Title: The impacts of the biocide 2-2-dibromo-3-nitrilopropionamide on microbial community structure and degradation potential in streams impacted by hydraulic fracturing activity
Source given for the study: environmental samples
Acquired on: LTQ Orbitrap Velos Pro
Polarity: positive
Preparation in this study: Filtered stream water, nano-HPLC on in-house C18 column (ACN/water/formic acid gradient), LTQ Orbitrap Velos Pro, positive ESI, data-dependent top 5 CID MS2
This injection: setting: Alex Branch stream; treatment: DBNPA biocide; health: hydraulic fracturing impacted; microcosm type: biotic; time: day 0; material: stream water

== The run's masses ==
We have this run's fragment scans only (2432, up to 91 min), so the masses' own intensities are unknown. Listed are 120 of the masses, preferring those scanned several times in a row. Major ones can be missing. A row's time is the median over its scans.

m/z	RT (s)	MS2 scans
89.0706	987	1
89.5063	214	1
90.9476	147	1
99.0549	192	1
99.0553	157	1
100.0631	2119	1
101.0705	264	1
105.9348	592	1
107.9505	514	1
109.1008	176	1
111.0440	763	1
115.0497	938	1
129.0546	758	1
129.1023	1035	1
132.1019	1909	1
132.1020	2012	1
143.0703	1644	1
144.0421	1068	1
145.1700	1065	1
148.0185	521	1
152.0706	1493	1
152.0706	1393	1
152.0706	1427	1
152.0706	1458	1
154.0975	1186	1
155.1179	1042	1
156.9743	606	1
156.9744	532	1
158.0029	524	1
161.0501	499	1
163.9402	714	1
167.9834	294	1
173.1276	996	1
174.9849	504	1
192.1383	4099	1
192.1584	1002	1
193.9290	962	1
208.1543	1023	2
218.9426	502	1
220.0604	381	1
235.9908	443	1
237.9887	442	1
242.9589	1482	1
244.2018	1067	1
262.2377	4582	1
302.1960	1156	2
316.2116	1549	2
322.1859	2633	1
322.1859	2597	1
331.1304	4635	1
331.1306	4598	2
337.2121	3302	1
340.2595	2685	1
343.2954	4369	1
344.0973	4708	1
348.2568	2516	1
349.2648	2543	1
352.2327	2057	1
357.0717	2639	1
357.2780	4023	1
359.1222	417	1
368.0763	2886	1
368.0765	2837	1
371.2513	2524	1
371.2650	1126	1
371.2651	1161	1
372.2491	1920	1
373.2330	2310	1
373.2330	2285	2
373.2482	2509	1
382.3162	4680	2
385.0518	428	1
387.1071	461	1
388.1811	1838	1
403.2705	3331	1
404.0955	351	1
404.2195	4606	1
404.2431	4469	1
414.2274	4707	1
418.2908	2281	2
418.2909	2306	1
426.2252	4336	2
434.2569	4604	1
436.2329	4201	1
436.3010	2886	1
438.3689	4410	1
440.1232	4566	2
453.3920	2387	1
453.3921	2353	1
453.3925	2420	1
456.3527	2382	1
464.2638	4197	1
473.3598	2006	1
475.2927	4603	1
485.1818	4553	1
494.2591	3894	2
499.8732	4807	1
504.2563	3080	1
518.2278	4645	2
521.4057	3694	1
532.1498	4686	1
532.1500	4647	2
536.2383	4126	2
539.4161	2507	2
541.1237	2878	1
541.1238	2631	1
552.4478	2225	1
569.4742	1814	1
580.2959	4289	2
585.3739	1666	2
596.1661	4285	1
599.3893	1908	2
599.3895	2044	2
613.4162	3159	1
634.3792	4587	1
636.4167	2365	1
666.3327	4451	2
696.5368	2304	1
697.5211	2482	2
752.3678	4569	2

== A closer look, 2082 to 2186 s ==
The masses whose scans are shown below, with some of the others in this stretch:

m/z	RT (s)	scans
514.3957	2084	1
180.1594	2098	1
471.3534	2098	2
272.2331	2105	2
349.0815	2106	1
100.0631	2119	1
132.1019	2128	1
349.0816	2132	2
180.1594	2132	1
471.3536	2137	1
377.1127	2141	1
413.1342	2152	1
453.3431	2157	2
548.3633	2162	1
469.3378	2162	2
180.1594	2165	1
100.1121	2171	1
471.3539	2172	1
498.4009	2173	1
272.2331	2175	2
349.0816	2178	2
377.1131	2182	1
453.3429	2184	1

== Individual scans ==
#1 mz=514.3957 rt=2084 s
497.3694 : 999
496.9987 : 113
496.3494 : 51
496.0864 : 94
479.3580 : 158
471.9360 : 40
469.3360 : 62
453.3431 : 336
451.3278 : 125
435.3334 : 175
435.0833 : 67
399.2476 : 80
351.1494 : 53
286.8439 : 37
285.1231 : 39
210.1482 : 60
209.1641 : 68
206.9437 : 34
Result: Mass differences fit NH3 to 497.3694, H2O + NH3 to 479.3580. No confident formula. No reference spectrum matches.

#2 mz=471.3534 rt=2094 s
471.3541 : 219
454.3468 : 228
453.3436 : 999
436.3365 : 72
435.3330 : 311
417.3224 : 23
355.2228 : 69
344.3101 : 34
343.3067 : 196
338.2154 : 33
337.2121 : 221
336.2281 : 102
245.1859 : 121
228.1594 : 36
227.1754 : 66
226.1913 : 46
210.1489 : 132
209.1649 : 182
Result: [M+H]+ of C24H46N4O5, probably NCCCCCCNC(=O)CCCCC(=O)NCCCCCCNC(=O)CCCCC(=O)O. Likely class: Fatty Acyls.
Possible structures for C24H46N4O5 [M+H]+ (probability): NCCCCCCNC(=O)CCCCC(=O)NCCCCCCNC(=O)CCCCC(=O)O: 74%; other: 26%
Peak formulas, by exact mass: 471.3541 = precursor; 453.3436 = C24H45N4O4+; 435.3330 = C24H43N4O3+; 355.2228 = C18H31N2O5+ (piece *C(=O)CCCCC(=O)NCCCCCCNC(=O)CCCCC(=O)O); 343.3067 = C18H39N4O2+ (piece *NCCCCCCNC(=O)CCCCC(=O)NCCCCCCN); 336.2281 = C20H32O4+•; 245.1859 = C12H25N2O3+ (piece *NCCCCCCNC(=O)CCCCC(=O)O); 227.1754 = C12H23N2O2+ (piece *C(=O)CCCCC(=O)NCCCCCCN); 226.1913 = C12H24N3O+; 210.1489 = C12H20NO2+; 209.1649 = C12H21N2O+

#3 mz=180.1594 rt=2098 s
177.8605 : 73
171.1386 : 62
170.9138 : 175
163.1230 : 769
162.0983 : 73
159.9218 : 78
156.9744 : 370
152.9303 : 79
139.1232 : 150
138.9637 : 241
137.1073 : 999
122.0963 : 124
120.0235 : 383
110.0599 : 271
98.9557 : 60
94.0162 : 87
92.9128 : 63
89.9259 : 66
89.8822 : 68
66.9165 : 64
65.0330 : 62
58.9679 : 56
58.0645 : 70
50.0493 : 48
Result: No confident formula. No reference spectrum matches.

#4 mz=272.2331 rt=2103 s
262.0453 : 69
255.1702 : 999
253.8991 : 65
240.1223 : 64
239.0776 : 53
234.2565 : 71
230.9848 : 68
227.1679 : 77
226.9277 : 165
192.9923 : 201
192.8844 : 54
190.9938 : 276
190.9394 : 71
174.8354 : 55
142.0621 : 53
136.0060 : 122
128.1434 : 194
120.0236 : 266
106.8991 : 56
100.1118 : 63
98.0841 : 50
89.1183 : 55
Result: Low-mass fragments fit 128.1434 C8H18N+, 100.1118 C6H14N+. No confident formula. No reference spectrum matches.

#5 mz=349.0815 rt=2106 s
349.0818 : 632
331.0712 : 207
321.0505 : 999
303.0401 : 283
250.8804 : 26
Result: Mass differences fit H2O to 331.0712, C2H4 to 321.0505, C2H6O to 303.0401. Candidate ion formulas, none certain: C19H13N2O5+ 0.75. Top candidate: [M+H]+ of C19H12N2O5. If C19H13N2O5+: peaks explained: 331.0712 C19H11N2O4+, 321.0505 C17H9N2O5+. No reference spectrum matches.

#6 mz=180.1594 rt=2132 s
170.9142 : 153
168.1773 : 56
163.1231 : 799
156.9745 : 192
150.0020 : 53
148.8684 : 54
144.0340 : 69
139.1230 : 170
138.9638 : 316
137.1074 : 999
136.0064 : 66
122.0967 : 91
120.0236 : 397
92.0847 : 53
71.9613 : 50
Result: No confident formula. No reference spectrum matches.

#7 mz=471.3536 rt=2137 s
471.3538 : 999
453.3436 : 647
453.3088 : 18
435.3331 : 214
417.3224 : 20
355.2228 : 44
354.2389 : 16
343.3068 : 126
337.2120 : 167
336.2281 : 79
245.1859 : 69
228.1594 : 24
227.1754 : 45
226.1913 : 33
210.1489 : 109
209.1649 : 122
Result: [M+H]+ of C24H46N4O5, probably NCCCCCCNC(=O)CCCCC(=O)NCCCCCCNC(=O)CCCCC(=O)O. Likely class: Fatty Acyls.
Possible structures for C24H46N4O5 [M+H]+ (probability): NCCCCCCNC(=O)CCCCC(=O)NCCCCCCNC(=O)CCCCC(=O)O: 75%; other: 25%
Peak formulas, by exact mass: 471.3538 = precursor; 453.3436 = C24H45N4O4+; 435.3331 = C24H43N4O3+; 355.2228 = C18H31N2O5+ (piece *C(=O)CCCCC(=O)NCCCCCCNC(=O)CCCCC(=O)O); 343.3068 = C18H39N4O2+ (piece *NCCCCCCNC(=O)CCCCC(=O)NCCCCCCN); 336.2281 = C20H32O4+•; 245.1859 = C12H25N2O3+ (piece *NCCCCCCNC(=O)CCCCC(=O)O); 227.1754 = C12H23N2O2+ (piece *C(=O)CCCCC(=O)NCCCCCCN); 226.1913 = C12H24N3O+; 210.1489 = C12H20NO2+; 209.1649 = C12H21N2O+

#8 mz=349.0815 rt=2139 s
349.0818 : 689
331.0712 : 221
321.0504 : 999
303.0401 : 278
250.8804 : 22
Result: Mass differences fit H2O to 331.0712, C2H4 to 321.0504, C2H6O to 303.0401. Candidate ion formulas, none certain: C19H13N2O5+ 0.75. Top candidate: [M+H]+ of C19H12N2O5. If C19H13N2O5+: assigned ions: 331.0712 C19H11N2O4+, 321.0504 C17H9N2O5+. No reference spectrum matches.

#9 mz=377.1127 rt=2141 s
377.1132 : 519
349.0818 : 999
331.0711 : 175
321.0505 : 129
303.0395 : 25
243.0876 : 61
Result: Mass differences fit C2H4 to 349.0818, C2H6O to 331.0711, C4H8 to 321.0505. Candidate ion formulas, none certain: C21H17N2O5+ 0.49. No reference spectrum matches.

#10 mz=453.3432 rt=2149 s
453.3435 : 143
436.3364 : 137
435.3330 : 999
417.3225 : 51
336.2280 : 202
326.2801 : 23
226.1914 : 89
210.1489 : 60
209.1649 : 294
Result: Tentatively O=C1CCCCC(=O)NCCCCCCNC(=O)CCCCC(=O)NCCCCCCN1 (C24H44N4O4, [M+H]+). Likely class: Lactams.
Possible structures for C24H44N4O4 [M+H]+ (probability): O=C1CCCCC(=O)NCCCCCCNC(=O)CCCCC(=O)NCCCCCCN1: 65%; O=C1CCCCCNC(=O)CCCCCNC(=O)CCCCCNC(=O)CCCCCN1: 8%; other: 27%
Peak formulas, by exact mass: 453.3435 = precursor; 435.3330 = C24H43N4O3+; 417.3225 = C24H41N4O2+; 336.2280 = C18H30N3O3+; 226.1914 = C12H24N3O+; 210.1489 = C12H20NO2+; 209.1649 = C12H21N2O+

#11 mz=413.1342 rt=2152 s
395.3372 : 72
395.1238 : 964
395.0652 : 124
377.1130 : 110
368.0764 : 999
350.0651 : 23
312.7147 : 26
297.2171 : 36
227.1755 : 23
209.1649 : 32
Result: Mass differences fit H2O to 395.1238, 2 H2O to 377.1130, C2H7N to 368.0764. Candidate ion formulas, none certain: C21H21N2O7+ 0.66; C16H26N2NaO7S+ 0.34. Top candidate: [M+H]+ of C21H20N2O7. If C21H21N2O7+: assigned ions: 395.1238 C21H19N2O6+, 377.1130 C21H17N2O5+, 368.0764 C19H14NO7+. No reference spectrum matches.

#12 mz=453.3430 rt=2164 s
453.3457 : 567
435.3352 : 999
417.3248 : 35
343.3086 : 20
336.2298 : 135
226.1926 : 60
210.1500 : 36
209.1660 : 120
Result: Tentatively O=C1CCCCC(=O)NCCCCCCNC(=O)CCCCC(=O)NCCCCCCN1 (C24H44N4O4, [M+H]+). Likely class: Lactams.
Possible structures for C24H44N4O4 [M+H]+ (probability): O=C1CCCCC(=O)NCCCCCCNC(=O)CCCCC(=O)NCCCCCCN1: 65%; O=C1CCCCCNC(=O)CCCCCNC(=O)CCCCCNC(=O)CCCCCN1: 8%; other: 27%
Peak formulas, by exact mass: 453.3457 = precursor; 435.3352 = C24H43N4O3+; 209.1660 = C12H21N2O+

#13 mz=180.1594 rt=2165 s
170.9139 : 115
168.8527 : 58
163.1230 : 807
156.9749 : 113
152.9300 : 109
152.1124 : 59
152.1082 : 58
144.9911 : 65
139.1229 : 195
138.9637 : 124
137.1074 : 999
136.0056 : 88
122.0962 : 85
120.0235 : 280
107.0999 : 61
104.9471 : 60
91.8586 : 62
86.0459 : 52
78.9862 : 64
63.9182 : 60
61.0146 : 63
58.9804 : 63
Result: No confident formula. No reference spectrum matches.

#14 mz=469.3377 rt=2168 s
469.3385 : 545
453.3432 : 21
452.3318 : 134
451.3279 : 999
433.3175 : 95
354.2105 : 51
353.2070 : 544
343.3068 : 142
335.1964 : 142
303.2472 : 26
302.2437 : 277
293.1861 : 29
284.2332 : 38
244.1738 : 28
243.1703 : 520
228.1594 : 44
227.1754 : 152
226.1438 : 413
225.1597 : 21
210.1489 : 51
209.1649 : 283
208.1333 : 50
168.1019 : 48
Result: C24H45N4O5+; most likely C24H44N4O5 as [M+H]+. No structure assigned.
Possible structures for C24H44N4O5 [M+H]+ (probability): O=C1CCCCC(=O)NCCCCCCNC(=O)CC(O)CCC(=O)NCCCCCCN1 (in silico): 9%; O=C1CCCCC(=O)NCCCCCCNC(=O)C(O)CCCC(=O)NCCCCCCN1 (in silico): 3%; O=C1CCCCC(=O)NCCCCC(O)CNC(=O)CCCCC(=O)NCCCCCCN1 (in silico): 3%; other: 85%
Peak formulas, by exact mass: 469.3385 = precursor; 451.3279 = C24H43N4O4+; 433.3175 = C24H41N4O3+; 353.2070 = C18H29N2O5+; 343.3068 = C18H39N4O2+; 302.2437 = C15H32N3O3+; 243.1703 = C12H23N2O3+; 228.1594 = C12H22NO3+; 227.1754 = C12H23N2O2+; 226.1438 = C12H20NO3+; 210.1489 = C12H20NO2+; 209.1649 = C12H21N2O+; 208.1333 = C12H18NO2+; 168.1019 = C9H14NO2+

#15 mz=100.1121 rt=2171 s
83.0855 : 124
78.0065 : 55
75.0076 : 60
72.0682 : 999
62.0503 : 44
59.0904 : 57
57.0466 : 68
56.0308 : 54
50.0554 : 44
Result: Composition C6H14N+; not identified further. Some main peaks are unassigned, so the spectrum may be mixed.

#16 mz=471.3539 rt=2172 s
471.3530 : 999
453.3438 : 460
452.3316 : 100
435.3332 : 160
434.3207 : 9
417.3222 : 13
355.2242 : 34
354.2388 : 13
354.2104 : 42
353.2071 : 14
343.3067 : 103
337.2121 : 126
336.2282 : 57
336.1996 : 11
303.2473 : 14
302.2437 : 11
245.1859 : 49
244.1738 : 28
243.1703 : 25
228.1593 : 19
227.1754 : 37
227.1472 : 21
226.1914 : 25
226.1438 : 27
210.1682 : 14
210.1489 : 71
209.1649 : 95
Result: [M+H]+ of C24H46N4O5, probably NCCCCCCNC(=O)CCCCC(=O)NCCCCCCNC(=O)CCCCC(=O)O. Likely class: Fatty Acyls.
Possible structures for C24H46N4O5 [M+H]+ (probability): NCCCCCCNC(=O)CCCCC(=O)NCCCCCCNC(=O)CCCCC(=O)O: 74%; other: 26%
Peak formulas, by exact mass: 471.3530 = precursor; 453.3438 = C24H45N4O4+; 435.3332 = C24H43N4O3+; 355.2242 = C18H31N2O5+ (piece *C(=O)CCCCC(=O)NCCCCCCNC(=O)CCCCC(=O)O); 343.3067 = C18H39N4O2+ (piece *NCCCCCCNC(=O)CCCCC(=O)NCCCCCCN); 336.2282 = C20H32O4+•; 245.1859 = C12H25N2O3+ (piece *NCCCCCCNC(=O)CCCCC(=O)O); 243.1703 = C12H23N2O3+ (piece *NCCCCCCNC(=O)CCCCC(=O)O); 228.1593 = C12H22NO3+ (piece *CCCCCCNC(=O)CCCCC(=O)O); 227.1754 = C12H23N2O2+ (piece *C(=O)CCCCC(=O)NCCCCCCN); 226.1914 = C12H24N3O+; 226.1438 = C12H20NO3+; 210.1489 = C12H20NO2+; 209.1649 = C12H21N2O+

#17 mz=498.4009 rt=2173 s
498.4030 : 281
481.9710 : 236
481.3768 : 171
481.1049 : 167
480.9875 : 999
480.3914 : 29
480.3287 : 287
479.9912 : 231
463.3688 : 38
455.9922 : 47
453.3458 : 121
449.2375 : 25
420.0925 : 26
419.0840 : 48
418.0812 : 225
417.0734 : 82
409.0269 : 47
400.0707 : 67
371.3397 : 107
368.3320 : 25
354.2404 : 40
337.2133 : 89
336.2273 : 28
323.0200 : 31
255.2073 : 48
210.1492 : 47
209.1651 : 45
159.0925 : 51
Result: Mass differences fit NH3 to 481.3768, C2H7N to 453.3458. No confident formula. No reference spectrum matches.

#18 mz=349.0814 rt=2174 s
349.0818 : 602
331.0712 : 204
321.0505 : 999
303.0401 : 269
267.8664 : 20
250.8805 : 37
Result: Mass differences fit H2O to 331.0712, C2H4 to 321.0505, C2H6O to 303.0401. Candidate ion formulas, none certain: C19H13N2O5+ 0.75. Top candidate: [M+H]+ of C19H12N2O5. If C19H13N2O5+: peaks explained: 331.0712 C19H11N2O4+, 321.0505 C17H9N2O5+. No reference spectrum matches.

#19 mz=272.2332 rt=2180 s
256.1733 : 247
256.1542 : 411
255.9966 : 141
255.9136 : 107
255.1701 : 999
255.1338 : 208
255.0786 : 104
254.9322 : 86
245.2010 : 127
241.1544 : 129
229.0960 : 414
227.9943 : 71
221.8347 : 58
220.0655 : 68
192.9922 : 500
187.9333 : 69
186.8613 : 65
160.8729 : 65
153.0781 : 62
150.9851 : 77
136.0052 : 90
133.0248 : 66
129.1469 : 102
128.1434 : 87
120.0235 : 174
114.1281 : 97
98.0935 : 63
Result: Low-mass fragments fit 128.1434 C8H18N+, 114.1281 C7H16N+. No confident formula. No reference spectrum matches.

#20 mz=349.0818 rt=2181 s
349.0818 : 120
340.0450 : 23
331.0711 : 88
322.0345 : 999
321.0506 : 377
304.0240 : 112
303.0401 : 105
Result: Mass differences fit C2H4 to 321.0506, C2H7N to 304.0240, C2H6O to 303.0401. No confident formula. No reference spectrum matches.

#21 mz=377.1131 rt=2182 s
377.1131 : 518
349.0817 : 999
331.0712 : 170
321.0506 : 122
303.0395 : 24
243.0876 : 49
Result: Mass differences fit C2H4 to 349.0817, C2H6O to 331.0712, C4H8 to 321.0506. Candidate ion formulas, none certain: C21H17N2O5+ 0.47. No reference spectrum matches.

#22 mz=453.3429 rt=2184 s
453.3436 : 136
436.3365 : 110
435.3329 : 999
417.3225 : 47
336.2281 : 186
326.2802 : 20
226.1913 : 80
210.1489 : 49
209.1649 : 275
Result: Tentatively O=C1CCCCC(=O)NCCCCCCNC(=O)CCCCC(=O)NCCCCCCN1 (C24H44N4O4, [M+H]+). Likely class: Lactams.
Possible structures for C24H44N4O4 [M+H]+ (probability): O=C1CCCCC(=O)NCCCCCCNC(=O)CCCCC(=O)NCCCCCCN1: 65%; O=C1CCCCCNC(=O)CCCCCNC(=O)CCCCCNC(=O)CCCCCN1: 8%; other: 27%
Peak formulas, by exact mass: 453.3436 = precursor; 435.3329 = C24H43N4O3+; 417.3225 = C24H41N4O2+; 336.2281 = C18H30N3O3+; 226.1913 = C12H24N3O+; 210.1489 = C12H20NO2+; 209.1649 = C12H21N2O+

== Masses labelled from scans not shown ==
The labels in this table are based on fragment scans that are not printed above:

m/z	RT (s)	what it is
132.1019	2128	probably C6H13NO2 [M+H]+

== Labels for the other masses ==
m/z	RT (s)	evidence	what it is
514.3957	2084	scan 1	unlabelled
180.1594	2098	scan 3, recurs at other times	unlabelled (perhaps background, or a peak's tail)
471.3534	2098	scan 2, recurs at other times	likely NCCCCCCNC(=O)CCCCC(=O)NCCCCCCNC(=O)CCCCC(=O)O, C24H46N4O5 [M+H]+, usually a lab contaminant (perhaps background, or a peak's tail)
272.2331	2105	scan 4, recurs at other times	unlabelled (perhaps background, or a peak's tail)
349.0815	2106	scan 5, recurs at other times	unlabelled (perhaps background, or a peak's tail)
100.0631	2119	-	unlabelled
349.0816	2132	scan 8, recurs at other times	unlabelled (perhaps background, or a peak's tail)
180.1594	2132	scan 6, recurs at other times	unlabelled (perhaps background, or a peak's tail)
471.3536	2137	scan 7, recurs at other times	likely NCCCCCCNC(=O)CCCCC(=O)NCCCCCCNC(=O)CCCCC(=O)O, C24H46N4O5 [M+H]+, usually a lab contaminant (perhaps background, or a peak's tail)
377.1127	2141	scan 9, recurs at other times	unlabelled (perhaps background, or a peak's tail)
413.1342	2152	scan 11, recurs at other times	unlabelled (perhaps background, or a peak's tail)
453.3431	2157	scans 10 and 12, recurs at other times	tentatively O=C1CCCCC(=O)NCCCCCCNC(=O)CCCCC(=O)NCCCCCCN1, C24H44N4O4 [M+H]+, usually a lab contaminant (perhaps background, or a peak's tail)
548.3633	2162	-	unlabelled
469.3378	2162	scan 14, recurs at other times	probably C24H44N4O5 [M+H]+ (perhaps background, or a peak's tail)
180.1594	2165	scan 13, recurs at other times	unlabelled (perhaps background, or a peak's tail)
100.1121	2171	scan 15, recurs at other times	probably C6H14N+ (the spectrum may be mixed) (perhaps background, or a peak's tail)
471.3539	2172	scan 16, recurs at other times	likely NCCCCCCNC(=O)CCCCC(=O)NCCCCCCNC(=O)CCCCC(=O)O, C24H46N4O5 [M+H]+, usually a lab contaminant (perhaps background, or a peak's tail)
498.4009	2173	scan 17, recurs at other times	unlabelled (perhaps background, or a peak's tail)
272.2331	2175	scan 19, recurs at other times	unlabelled (perhaps background, or a peak's tail)
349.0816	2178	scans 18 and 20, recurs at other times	unlabelled (perhaps background, or a peak's tail)
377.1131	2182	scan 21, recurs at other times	unlabelled (perhaps background, or a peak's tail)
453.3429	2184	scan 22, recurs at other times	tentatively O=C1CCCCC(=O)NCCCCCCNC(=O)CCCCC(=O)NCCCCCCN1, C24H44N4O4 [M+H]+, usually a lab contaminant (perhaps background, or a peak's tail)